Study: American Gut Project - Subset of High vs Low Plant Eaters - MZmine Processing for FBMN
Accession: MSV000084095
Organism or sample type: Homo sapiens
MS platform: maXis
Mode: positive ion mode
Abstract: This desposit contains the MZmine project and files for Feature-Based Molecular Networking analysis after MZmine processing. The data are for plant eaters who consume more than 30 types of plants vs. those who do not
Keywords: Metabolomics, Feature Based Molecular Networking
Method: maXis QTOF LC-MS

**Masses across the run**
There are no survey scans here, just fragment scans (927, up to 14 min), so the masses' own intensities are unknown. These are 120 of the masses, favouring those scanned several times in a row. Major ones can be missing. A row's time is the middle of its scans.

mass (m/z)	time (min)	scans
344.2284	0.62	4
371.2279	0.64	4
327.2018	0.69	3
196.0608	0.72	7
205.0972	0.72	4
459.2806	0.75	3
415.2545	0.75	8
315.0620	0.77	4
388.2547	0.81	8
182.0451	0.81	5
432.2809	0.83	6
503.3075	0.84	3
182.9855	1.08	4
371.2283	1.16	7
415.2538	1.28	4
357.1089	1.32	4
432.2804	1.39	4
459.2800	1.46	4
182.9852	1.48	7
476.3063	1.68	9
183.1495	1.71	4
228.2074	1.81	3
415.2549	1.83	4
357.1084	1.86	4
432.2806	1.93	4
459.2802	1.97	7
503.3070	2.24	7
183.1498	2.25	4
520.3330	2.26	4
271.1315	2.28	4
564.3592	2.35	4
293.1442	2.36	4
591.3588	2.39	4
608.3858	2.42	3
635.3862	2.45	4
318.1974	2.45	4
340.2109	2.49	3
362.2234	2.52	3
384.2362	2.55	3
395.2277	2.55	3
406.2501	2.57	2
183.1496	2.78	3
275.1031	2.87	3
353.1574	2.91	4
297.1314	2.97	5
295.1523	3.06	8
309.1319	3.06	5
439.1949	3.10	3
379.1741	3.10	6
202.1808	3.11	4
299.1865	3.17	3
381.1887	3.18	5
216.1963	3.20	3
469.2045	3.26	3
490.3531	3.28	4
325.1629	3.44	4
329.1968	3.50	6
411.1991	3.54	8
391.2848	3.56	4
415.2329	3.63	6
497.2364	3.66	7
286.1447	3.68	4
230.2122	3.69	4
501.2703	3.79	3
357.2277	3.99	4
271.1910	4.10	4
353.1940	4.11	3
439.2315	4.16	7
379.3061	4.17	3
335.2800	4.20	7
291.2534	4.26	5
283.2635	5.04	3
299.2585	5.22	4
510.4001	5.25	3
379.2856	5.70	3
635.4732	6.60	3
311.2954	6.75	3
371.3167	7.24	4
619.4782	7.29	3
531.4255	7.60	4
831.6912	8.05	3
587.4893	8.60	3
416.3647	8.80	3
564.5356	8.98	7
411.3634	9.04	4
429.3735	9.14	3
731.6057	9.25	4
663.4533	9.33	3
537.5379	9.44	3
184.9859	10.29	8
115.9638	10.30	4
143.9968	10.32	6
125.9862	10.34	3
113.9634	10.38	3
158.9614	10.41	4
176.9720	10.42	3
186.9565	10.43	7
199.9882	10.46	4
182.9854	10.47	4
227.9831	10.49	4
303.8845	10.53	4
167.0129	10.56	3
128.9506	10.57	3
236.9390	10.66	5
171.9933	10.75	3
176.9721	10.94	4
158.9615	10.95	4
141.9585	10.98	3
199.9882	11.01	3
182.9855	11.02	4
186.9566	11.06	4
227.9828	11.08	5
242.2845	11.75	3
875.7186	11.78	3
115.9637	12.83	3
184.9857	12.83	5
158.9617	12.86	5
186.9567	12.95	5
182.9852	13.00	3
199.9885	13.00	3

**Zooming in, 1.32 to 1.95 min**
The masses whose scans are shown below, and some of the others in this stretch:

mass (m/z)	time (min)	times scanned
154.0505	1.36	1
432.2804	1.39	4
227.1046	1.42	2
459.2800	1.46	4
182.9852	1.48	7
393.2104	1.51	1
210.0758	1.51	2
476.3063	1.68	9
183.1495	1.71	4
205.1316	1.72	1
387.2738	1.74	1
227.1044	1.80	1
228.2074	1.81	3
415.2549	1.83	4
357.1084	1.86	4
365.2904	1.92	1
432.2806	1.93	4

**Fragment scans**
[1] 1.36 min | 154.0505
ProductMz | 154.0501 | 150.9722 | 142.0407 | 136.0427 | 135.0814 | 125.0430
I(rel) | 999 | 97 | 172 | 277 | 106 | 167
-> Best ion formula, uncertain: C7H8NO3+.

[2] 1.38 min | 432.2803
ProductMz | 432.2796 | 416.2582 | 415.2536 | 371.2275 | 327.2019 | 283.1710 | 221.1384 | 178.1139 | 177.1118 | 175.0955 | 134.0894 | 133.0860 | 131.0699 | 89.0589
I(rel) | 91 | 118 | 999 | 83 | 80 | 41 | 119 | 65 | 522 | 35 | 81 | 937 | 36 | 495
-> Likely Nonaethylene glycol, OCCOCCOCCOCCOCCOCCOCCOCCOCCO (C18H38O10, [M+NH4]+). (p = 0.85). Likely class: Organooxygen compounds.
Chance of each structure for C18H38O10 [M+NH4]+: Nonaethylene glycol, OCCOCCOCCOCCOCCOCCOCCOCCOCCO: 85%; none of these: 15%
Fragment ions: m/z 432.2796 C18H42NO10+ (precursor); m/z 415.2536 C18H39O10+ loss of NH3; m/z 371.2275 C16H35O9+ from *OCCOCCOCCOCCOCCOCCOCCOCCO; m/z 327.2019 C14H31O8+ from *OCCOCCOCCOCCOCCOCCOCCO; m/z 221.1384 C10H21O5+ from *CCOCCOCCOCCOCCO; m/z 177.1118 C8H17O4+ from *CCOCCOCCOCCO; m/z 133.0860 C6H13O3+ from *CCOCCOCCO; m/z 89.0589 C4H9O2+ from *CCOCCO

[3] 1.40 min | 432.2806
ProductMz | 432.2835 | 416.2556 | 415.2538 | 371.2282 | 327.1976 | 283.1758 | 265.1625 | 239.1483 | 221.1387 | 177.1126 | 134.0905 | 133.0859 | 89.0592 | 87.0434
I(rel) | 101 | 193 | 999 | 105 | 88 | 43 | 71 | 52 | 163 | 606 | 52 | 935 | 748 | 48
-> Likely Nonaethylene glycol, OCCOCCOCCOCCOCCOCCOCCOCCOCCO (C18H38O10, [M+NH4]+). (p = 0.85). Likely class: Organooxygen compounds.
Chance of each structure for C18H38O10 [M+NH4]+: Nonaethylene glycol, OCCOCCOCCOCCOCCOCCOCCOCCOCCO: 85%; none of these: 15%
Fragment ions: m/z 432.2835 C18H42NO10+ (precursor); m/z 415.2538 C18H39O10+ loss of NH3; m/z 371.2282 C16H35O9+ from *OCCOCCOCCOCCOCCOCCOCCOCCO; m/z 283.1758 C12H27O7+ from *OCCOCCOCCOCCOCCOCCO; m/z 239.1483 C10H23O6+ from *OCCOCCOCCOCCOCCO; m/z 221.1387 C10H21O5+ from *CCOCCOCCOCCOCCO; m/z 177.1126 C8H17O4+ from *CCOCCOCCOCCO; m/z 133.0859 C6H13O3+ from *CCOCCOCCO; m/z 89.0592 C4H9O2+ from *CCOCCO; m/z 87.0434 C4H7O2+

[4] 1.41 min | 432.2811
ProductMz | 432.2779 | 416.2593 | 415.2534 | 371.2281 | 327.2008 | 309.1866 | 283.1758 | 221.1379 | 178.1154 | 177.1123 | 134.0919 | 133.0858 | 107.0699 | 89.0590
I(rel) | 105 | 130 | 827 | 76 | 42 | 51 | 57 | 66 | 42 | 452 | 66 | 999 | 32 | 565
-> Likely Nonaethylene glycol, OCCOCCOCCOCCOCCOCCOCCOCCOCCO (C18H38O10, [M+NH4]+). (p = 0.86). Likely class: Organooxygen compounds.
Chance of each structure for C18H38O10 [M+NH4]+: Nonaethylene glycol, OCCOCCOCCOCCOCCOCCOCCOCCOCCO: 86%; none of these: 14%
Fragment ions: m/z 432.2779 C18H42NO10+ (precursor); m/z 415.2534 C18H39O10+ loss of NH3; m/z 371.2281 C16H35O9+ from *OCCOCCOCCOCCOCCOCCOCCOCCO; m/z 327.2008 C14H31O8+ from *OCCOCCOCCOCCOCCOCCOCCO; m/z 283.1758 C12H27O7+ from *OCCOCCOCCOCCOCCOCCO; m/z 221.1379 C10H21O5+ from *CCOCCOCCOCCOCCO; m/z 177.1123 C8H17O4+ from *CCOCCOCCOCCO; m/z 133.0858 C6H13O3+ from *CCOCCOCCO; m/z 89.0590 C4H9O2+ from *CCOCCO

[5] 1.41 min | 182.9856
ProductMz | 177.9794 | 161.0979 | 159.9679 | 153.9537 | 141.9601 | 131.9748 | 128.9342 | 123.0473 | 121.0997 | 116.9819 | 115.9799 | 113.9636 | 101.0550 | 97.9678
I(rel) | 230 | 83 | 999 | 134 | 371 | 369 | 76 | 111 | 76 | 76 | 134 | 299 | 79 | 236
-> Reads as inorganic or metal-containing ion. (p = 0.80)

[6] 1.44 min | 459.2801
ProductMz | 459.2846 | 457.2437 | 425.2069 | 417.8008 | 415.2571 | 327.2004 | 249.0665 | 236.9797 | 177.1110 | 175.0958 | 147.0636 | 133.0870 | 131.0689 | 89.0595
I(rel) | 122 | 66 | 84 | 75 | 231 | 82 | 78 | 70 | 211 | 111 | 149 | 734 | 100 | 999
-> Likely decaethylene glycol, OCCOCCOCCOCCOCCOCCOCCOCCOCCOCCO (C20H42O11, [M+H]+). (p = 0.79). Likely class: Organooxygen compounds.
Chance of each structure for C20H42O11 [M+H]+: decaethylene glycol, OCCOCCOCCOCCOCCOCCOCCOCCOCCOCCO: 79%; none of these: 21%
Fragment ions: m/z 459.2846 C20H43O11+ (precursor); m/z 327.2004 C14H31O8+ from *OCCOCCOCCOCCOCCOCCOCCO; m/z 177.1110 C8H17O4+ from *CCOCCOCCOCCO; m/z 175.0958 C8H15O4+; m/z 89.0595 C4H9O2+ from *CCOCCO

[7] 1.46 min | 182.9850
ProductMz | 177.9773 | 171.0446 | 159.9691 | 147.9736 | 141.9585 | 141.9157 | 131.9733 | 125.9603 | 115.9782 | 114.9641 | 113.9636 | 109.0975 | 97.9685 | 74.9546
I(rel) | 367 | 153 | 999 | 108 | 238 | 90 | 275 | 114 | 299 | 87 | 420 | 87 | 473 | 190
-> Reads as inorganic or metal-containing ion. (p = 0.80)

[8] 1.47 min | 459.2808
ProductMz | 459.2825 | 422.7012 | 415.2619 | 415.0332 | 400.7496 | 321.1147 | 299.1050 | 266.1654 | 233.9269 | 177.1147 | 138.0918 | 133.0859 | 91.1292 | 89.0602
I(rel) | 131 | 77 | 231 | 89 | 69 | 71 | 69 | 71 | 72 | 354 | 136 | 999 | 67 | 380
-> Likely decaethylene glycol, OCCOCCOCCOCCOCCOCCOCCOCCOCCOCCO (C20H42O11, [M+H]+). (p = 0.82). Likely class: Organooxygen compounds.
Chance of each structure for C20H42O11 [M+H]+: decaethylene glycol, OCCOCCOCCOCCOCCOCCOCCOCCOCCOCCO: 82%; none of these: 18%
Fragment ions: m/z 459.2825 C20H43O11+ (precursor); m/z 133.0859 C6H13O3+ from *CCOCCOCCO; m/z 89.0602 C4H9O2+ from *CCOCCO

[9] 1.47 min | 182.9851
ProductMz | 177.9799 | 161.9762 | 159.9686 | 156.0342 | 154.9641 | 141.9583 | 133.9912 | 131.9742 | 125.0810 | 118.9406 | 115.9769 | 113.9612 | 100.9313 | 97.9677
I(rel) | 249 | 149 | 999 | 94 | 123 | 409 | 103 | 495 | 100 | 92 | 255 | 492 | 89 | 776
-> Reads as inorganic or metal-containing ion. (p = 0.80)

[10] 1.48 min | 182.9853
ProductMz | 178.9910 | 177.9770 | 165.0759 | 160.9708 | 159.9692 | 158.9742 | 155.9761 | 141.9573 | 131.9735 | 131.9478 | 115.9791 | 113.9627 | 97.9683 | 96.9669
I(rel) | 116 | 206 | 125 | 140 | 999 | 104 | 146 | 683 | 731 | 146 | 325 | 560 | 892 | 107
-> Reads as inorganic or metal-containing ion. (p = 0.80)

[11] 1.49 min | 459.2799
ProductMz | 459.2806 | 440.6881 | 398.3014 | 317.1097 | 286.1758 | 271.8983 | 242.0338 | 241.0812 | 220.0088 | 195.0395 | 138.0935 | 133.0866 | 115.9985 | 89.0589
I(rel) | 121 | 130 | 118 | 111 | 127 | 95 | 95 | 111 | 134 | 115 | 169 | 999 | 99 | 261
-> Likely decaethylene glycol, OCCOCCOCCOCCOCCOCCOCCOCCOCCOCCO (C20H42O11, [M+H]+). (p = 0.82). Likely class: Organooxygen compounds.
Chance of each structure for C20H42O11 [M+H]+: decaethylene glycol, OCCOCCOCCOCCOCCOCCOCCOCCOCCOCCO: 82%; none of these: 18%
Fragment ions: m/z 459.2806 C20H43O11+ (precursor); m/z 133.0866 C6H13O3+ from *CCOCCOCCO; m/z 89.0589 C4H9O2+ from *CCOCCO

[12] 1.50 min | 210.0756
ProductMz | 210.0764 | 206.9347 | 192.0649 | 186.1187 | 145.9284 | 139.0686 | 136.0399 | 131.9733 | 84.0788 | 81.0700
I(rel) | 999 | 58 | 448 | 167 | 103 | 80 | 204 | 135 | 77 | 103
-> Best ion formula, uncertain: C10H12NO4+. (p = 0.51).
Chance of each structure for C10H11NO4 [M+H]+: 4-(4-nitrophenyl)butanoic acid, O=C(O)CCCc1ccc([N+](=O)[O-])cc1: 32%; none of these: 68%
Fragment ions: m/z 210.0764 C10H12NO4+ (precursor); m/z 192.0649 C10H10NO3+ loss of H2O; m/z 136.0399 C7H6NO2+ loss of C3H6O2; m/z 81.0700 C6H9+

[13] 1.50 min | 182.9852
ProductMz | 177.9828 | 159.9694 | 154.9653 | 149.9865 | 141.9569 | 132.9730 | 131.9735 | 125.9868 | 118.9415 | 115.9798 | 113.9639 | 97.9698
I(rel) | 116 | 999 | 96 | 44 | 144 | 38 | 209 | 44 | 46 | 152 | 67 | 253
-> Reads as inorganic or metal-containing ion. (p = 0.80)

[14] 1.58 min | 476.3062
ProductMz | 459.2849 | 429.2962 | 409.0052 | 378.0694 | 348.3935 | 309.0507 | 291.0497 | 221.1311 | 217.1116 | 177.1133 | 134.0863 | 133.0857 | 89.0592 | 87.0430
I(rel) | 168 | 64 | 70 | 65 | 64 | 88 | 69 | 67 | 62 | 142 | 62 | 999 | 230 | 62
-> Likely decaethylene glycol, OCCOCCOCCOCCOCCOCCOCCOCCOCCOCCO (C20H42O11, [M+NH4]+). (p = 0.83). Likely class: Organooxygen compounds.
Chance of each structure for C20H42O11 [M+NH4]+: decaethylene glycol, OCCOCCOCCOCCOCCOCCOCCOCCOCCOCCO: 83%; none of these: 17%
Fragment ions: m/z 221.1311 C17H17+; m/z 133.0857 C6H13O3+ from *CCOCCOCCO; m/z 89.0592 C4H9O2+ from *CCOCCO; m/z 87.0430 C4H7O2+

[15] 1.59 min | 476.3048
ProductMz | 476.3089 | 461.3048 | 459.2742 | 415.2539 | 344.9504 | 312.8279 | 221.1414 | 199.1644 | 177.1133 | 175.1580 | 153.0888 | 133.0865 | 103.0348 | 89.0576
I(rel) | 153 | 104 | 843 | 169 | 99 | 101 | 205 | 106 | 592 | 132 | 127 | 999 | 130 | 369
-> Best ion formula, uncertain: C20H46NO11+. This scan alone may not settle the call.

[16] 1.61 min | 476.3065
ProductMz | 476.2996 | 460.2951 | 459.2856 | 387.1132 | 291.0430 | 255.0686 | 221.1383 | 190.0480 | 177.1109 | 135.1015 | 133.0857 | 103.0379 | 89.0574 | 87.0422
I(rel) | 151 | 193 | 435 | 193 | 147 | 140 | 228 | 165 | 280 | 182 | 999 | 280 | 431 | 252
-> Likely decaethylene glycol, OCCOCCOCCOCCOCCOCCOCCOCCOCCOCCO (C20H42O11, [M+NH4]+).

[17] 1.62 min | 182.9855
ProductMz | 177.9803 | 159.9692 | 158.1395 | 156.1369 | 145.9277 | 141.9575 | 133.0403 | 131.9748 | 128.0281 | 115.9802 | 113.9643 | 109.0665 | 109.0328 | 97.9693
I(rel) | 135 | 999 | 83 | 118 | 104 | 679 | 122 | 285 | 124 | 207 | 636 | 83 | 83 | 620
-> Reads as inorganic or metal-containing ion. (p = 0.80)

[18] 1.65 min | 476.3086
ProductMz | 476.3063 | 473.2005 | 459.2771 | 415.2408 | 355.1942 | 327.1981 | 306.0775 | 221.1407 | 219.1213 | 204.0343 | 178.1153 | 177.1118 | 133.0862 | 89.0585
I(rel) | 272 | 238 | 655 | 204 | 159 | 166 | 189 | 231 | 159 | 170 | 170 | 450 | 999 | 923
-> Best ion formula, uncertain: C20H46NO11+. (p = 0.65).
Fragment ions: m/z 476.3063 C20H46NO11+ (precursor); m/z 459.2771 C20H43O11+ loss of NH3; m/z 221.1407 C13H19NO2+•; m/z 219.1213 C10H19O5+; m/z 204.0343 C3H10NO9+; m/z 177.1118 C8H17O4+; m/z 133.0862 C6H13O3+

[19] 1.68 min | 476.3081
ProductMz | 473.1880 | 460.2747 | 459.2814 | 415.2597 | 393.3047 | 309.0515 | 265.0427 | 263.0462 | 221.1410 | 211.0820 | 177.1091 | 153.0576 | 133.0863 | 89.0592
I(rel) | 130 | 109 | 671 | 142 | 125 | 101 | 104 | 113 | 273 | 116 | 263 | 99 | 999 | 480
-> Best ion formula, uncertain: C20H46NO11+. (p = 0.67).
Fragment ions: m/z 460.2747 C19H42NO11+ loss of CH4; m/z 459.2814 C20H43O11+ loss of NH3; m/z 221.1410 C13H19NO2+•; m/z 133.0863 C6H13O3+; m/z 89.0592 C4H9O2+

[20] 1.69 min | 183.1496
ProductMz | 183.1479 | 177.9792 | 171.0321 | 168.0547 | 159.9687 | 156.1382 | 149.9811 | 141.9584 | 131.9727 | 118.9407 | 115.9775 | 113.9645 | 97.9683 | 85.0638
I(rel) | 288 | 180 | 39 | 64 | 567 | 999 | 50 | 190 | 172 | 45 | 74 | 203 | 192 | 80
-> Ion C10H19N2O+, likely [M+H]+ of C10H18N2O; structure open. Some main peaks are unassigned, so the spectrum may be mixed.

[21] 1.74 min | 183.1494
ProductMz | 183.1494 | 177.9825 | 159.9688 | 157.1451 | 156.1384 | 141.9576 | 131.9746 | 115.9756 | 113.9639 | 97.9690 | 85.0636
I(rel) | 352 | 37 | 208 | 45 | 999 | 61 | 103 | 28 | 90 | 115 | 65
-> Ion C10H19N2O+, likely [M+H]+ of C10H18N2O; structure open. (p = 0.92).
Fragment ions: m/z 183.1494 C10H19N2O+ (precursor); m/z 156.1384 C9H18NO+ loss of HCN

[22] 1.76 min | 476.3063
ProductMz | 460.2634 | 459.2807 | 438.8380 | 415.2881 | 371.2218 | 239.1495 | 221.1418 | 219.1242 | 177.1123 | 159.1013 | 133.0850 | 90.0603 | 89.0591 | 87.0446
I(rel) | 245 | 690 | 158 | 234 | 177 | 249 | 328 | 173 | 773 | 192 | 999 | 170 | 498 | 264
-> Best ion formula, uncertain: C20H46NO11+. (p = 0.75). Likely class: Organooxygen compounds.
Fragment ions: m/z 459.2807 C20H43O11+ loss of NH3; m/z 239.1495 C10H23O6+; m/z 221.1418 C13H19NO2+•; m/z 219.1242 C13H17NO2+•; m/z 177.1123 C8H17O4+; m/z 159.1013 C8H15O3+; m/z 133.0850 C6H13O3+; m/z 89.0591 C4H9O2+; m/z 87.0446 C4H7O2+

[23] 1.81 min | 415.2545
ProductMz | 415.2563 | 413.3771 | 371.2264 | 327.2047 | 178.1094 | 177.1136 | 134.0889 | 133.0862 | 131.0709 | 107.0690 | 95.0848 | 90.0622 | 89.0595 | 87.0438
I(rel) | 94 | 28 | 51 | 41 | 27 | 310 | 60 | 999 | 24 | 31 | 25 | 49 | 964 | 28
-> Likely Nonaethylene glycol, OCCOCCOCCOCCOCCOCCOCCOCCOCCO (C18H38O10, [M+H]+). This scan alone may not settle the call. (p = 0.77).
Chance of each structure for C18H38O10 [M+H]+: Nonaethylene glycol, OCCOCCOCCOCCOCCOCCOCCOCCOCCO: 77%; none of these: 23%
Fragment ions: m/z 415.2563 C18H39O10+ (precursor); m/z 371.2264 C16H35O9+ loss of C2H4O; m/z 133.0862 C6H13O3+ from *CCOCCOCCO; m/z 89.0595 C4H9O2+ from *CCOCCO

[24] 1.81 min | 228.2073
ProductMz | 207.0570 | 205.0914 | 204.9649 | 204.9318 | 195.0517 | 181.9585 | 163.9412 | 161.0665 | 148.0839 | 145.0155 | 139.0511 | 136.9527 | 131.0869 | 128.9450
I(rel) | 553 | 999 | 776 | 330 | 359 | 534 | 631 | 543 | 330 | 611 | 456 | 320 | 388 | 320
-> Best ion formula, uncertain: C12H26N3O+. This ion alone may not settle the call. Some main peaks are unassigned, so the spectrum may be mixed.

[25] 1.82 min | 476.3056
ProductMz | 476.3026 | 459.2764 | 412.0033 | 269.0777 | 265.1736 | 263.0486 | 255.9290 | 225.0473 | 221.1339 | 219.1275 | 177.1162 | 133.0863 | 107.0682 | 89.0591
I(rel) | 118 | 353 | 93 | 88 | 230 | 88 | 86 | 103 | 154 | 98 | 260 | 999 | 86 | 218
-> Likely decaethylene glycol, OCCOCCOCCOCCOCCOCCOCCOCCOCCOCCO (C20H42O11, [M+NH4]+). (p = 0.83).
Chance of each structure for C20H42O11 [M+NH4]+: decaethylene glycol, OCCOCCOCCOCCOCCOCCOCCOCCOCCOCCO: 83%; none of these: 17%
Fragment ions: m/z 476.3026 C20H46NO11+ (precursor); m/z 133.0863 C6H13O3+ from *CCOCCOCCO; m/z 89.0591 C4H9O2+ from *CCOCCO

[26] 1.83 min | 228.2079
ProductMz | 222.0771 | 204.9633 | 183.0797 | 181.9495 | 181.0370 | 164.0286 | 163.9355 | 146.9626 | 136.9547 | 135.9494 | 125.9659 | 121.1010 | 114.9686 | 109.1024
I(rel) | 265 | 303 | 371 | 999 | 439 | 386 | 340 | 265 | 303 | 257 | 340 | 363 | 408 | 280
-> Best ion formula, uncertain: C12H26N3O+. This spectrum alone may not be enough to confirm it. Some main peaks are unassigned, so the spectrum may be mixed.

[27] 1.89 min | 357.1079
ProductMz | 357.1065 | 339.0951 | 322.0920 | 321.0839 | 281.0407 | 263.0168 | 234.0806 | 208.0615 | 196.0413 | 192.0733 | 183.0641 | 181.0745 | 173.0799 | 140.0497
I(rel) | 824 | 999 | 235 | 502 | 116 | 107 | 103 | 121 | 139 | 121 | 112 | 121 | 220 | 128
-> Best ion formula, uncertain: C18H17N2O6+. This scan alone may not settle the call.

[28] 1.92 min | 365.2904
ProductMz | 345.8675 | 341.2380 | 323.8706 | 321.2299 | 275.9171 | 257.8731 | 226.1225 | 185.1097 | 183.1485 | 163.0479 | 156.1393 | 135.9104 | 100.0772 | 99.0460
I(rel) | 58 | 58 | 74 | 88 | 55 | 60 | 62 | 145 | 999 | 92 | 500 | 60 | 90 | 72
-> Best ion formula, uncertain: C20H37N4O2+. This scan alone may not settle the call. (p = 0.58).
Fragment ions: m/z 183.1485 C10H19N2O+

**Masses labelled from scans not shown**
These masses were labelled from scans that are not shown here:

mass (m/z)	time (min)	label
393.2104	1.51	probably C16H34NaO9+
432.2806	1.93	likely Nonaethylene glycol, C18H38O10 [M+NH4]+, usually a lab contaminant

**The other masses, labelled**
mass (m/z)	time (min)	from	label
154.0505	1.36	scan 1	tentatively C7H8NO3+
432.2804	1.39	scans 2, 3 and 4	likely Nonaethylene glycol, C18H38O10 [M+NH4]+, usually a lab contaminant
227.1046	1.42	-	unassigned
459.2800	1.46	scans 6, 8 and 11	likely decaethylene glycol, C20H42O11 [M+H]+, usually a lab contaminant
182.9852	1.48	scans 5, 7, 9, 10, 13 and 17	probably an inorganic or metal-containing ion
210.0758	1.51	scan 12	tentatively C10H12NO4+
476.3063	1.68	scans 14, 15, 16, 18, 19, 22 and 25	likely decaethylene glycol, C20H42O11 [M+NH4]+, usually a lab contaminant
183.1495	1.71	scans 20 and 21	probably C10H18N2O [M+H]+ (the spectrum may be mixed)
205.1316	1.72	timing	probably [M+Na]+ of the molecule that gives 183.1495 (C10H18N2O)
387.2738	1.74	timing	probably [2M+Na]+ of the molecule that gives 183.1495 (C10H18N2O)
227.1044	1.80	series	probably a PEG-type polymer or detergent, one of a series with steps of C2H4O
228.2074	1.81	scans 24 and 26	tentatively C12H26N3O+ (the spectrum may be mixed)
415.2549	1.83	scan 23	likely Nonaethylene glycol, C18H38O10 [M+H]+, usually a lab contaminant
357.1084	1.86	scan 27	tentatively C18H17N2O6+
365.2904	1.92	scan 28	tentatively C20H37N4O2+

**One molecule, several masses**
- At 1.71 min, 3 masses probably come from one molecule, C10H18N2O: 183.1495 [M+H]+, 205.1316 [M+Na]+ and 387.2738 [2M+Na]+.